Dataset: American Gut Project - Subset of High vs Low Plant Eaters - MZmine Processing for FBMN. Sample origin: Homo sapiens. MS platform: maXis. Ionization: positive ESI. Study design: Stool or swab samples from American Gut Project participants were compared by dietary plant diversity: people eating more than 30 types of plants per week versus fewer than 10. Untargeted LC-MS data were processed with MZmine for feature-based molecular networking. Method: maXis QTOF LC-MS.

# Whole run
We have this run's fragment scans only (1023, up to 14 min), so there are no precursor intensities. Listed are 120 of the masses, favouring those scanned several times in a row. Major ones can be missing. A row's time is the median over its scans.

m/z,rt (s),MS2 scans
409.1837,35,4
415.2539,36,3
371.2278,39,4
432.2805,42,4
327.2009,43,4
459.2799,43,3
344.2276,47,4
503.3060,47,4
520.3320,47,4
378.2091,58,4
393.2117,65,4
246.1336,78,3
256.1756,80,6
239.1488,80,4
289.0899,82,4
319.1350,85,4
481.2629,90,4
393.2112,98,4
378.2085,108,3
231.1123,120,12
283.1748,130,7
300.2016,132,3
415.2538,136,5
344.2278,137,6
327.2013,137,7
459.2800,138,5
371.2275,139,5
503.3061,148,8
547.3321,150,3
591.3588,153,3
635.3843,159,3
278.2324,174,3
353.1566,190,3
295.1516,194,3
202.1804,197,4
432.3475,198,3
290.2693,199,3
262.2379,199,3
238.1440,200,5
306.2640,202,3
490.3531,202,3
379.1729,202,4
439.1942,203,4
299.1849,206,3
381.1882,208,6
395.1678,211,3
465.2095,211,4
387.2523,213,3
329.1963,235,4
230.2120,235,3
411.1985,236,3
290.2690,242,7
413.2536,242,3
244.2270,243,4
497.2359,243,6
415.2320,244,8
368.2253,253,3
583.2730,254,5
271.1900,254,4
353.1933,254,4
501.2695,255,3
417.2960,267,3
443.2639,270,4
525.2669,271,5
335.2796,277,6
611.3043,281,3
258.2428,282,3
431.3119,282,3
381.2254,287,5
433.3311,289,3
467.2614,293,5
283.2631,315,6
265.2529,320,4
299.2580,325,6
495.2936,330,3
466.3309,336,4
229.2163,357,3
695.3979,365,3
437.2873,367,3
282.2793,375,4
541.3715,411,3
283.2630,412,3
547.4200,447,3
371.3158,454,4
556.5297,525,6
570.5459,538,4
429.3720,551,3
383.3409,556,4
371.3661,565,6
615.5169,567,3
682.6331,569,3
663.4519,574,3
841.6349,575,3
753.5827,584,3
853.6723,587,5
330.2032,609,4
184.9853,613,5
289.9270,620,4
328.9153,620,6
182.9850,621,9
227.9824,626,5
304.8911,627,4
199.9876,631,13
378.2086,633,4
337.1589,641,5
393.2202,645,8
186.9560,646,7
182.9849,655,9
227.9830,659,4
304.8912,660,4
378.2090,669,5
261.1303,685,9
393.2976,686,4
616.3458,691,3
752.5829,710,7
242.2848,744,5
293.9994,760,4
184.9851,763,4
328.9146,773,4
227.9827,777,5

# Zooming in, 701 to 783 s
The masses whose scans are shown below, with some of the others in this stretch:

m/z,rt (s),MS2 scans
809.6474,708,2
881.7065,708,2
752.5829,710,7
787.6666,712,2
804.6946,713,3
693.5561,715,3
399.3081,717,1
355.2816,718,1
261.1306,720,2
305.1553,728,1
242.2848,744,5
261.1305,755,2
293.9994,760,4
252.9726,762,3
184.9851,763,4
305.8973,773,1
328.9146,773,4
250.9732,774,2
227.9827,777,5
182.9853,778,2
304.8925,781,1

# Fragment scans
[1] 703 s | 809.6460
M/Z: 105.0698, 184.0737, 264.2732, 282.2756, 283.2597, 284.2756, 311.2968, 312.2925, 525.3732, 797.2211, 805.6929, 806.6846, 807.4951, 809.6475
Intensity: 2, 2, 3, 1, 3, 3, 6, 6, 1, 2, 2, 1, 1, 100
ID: Low-mass fragments fit 105.0698 C8H9+.

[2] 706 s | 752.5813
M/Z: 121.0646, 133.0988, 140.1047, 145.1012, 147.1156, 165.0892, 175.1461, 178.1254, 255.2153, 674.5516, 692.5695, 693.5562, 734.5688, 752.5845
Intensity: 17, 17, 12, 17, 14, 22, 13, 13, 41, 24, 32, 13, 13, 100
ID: Precursor loses H2O to 734.5688. Low-mass fragments fit 147.1156 C11H15+, 121.0646 C8H9O+.

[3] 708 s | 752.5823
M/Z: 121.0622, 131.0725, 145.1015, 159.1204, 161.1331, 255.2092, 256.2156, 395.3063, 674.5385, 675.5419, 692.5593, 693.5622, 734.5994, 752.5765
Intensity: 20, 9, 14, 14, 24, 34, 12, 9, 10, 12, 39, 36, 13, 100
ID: Precursor loses C2H4O2 to 692.5593.

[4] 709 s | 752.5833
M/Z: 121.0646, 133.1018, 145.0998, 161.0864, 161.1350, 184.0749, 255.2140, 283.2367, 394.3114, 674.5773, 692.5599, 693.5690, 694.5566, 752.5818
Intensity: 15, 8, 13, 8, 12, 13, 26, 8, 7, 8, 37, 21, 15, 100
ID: Precursor loses C2H4O2 to 692.5599. Low-mass fragments fit 121.0646 C8H9O+.

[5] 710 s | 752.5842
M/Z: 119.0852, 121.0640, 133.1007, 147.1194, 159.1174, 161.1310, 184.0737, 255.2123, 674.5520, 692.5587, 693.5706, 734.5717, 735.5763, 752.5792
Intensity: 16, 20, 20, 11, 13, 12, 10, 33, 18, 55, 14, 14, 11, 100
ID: Precursor loses H2O to 734.5717. Low-mass fragments fit 133.1007 C10H13+, 121.0640 C8H9O+, 119.0852 C9H11+.

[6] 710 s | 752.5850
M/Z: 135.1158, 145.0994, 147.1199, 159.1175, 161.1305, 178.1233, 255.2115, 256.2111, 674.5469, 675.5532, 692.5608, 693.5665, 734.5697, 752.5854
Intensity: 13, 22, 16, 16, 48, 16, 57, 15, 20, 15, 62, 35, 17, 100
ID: Precursor loses C2H4O2 to 692.5608. Low-mass fragments fit 135.1158 C10H15+.

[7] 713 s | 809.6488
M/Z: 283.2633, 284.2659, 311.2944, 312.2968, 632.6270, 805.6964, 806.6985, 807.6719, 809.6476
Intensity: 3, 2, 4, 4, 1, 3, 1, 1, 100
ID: Ion formula probably C46H90NaO9+. Another ion of the same compound would help confirm this.

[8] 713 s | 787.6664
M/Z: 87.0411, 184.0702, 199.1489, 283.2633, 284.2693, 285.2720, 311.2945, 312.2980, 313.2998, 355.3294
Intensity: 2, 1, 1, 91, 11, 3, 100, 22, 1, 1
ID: Ion formula probably C46H91O9+. Another ion of the same compound would help confirm this.

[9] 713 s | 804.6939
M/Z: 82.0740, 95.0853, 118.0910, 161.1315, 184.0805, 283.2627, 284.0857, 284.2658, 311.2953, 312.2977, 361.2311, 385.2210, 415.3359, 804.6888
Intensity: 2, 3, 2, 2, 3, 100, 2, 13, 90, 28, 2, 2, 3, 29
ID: Ion formula probably C46H94NO9+.

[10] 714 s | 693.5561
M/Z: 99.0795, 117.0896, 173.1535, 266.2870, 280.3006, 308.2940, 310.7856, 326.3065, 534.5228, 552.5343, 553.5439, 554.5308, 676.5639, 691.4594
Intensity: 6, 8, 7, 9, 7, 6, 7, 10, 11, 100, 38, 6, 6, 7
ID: Precursor loses C2H8NO4P to 552.5343. Low-mass fragments fit 99.0795 C6H11O+. Candidate ion formulas, none certain: C44H73N2O4+ 0.11.

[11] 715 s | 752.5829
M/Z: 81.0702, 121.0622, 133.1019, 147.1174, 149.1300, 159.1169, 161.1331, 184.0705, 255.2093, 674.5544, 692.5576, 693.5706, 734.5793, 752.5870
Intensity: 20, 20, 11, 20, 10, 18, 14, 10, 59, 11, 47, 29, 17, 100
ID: Precursor loses C2H4O2 to 692.5576.

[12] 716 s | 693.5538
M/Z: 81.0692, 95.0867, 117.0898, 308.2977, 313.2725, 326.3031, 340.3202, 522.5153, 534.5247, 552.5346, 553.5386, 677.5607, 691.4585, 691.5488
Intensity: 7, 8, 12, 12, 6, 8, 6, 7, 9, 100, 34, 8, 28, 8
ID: Ion formula probably C37H78N2O7P+. A better scan would help confirm this.
Fragment ions:
81.0692 C6H9+
117.0898 C6H13O2+
313.2725 C19H37O3+
326.3031 C20H40NO2+
340.3202 C21H42NO2+

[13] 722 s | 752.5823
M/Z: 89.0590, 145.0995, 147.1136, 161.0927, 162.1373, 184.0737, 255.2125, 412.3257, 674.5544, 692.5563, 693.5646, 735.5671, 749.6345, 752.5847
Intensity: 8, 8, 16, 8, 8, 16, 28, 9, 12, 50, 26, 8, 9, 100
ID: Low-mass fragments fit 89.0590 C4H9O2+. Possible markers: 89.0590 (polyethylene glycol unit).

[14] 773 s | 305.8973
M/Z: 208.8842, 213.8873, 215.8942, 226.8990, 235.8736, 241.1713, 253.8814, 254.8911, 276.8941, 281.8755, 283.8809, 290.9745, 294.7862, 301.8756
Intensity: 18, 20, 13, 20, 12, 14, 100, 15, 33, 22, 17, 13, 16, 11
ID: Likely inorganic or metal-containing ion.

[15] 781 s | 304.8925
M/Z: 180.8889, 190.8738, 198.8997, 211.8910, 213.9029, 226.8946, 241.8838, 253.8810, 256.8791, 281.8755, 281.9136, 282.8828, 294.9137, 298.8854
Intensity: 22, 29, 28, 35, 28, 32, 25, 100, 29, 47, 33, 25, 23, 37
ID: Likely inorganic or metal-containing ion.

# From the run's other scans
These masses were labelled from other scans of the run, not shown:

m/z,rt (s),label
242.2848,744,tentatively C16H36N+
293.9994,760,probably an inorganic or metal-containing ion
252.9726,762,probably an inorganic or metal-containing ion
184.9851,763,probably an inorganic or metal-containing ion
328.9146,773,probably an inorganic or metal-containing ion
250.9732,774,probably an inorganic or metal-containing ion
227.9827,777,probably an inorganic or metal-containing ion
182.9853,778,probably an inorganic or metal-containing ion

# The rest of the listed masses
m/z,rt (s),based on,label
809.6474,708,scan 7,tentatively C46H90NaO9+
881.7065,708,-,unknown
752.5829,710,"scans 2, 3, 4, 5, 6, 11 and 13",unknown
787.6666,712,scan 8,tentatively C46H91O9+
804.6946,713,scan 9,tentatively C46H94NO9+
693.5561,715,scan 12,tentatively C37H78N2O7P+
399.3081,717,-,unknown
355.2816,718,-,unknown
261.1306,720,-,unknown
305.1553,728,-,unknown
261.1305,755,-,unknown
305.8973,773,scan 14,probably an inorganic or metal-containing ion
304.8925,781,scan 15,probably an inorganic or metal-containing ion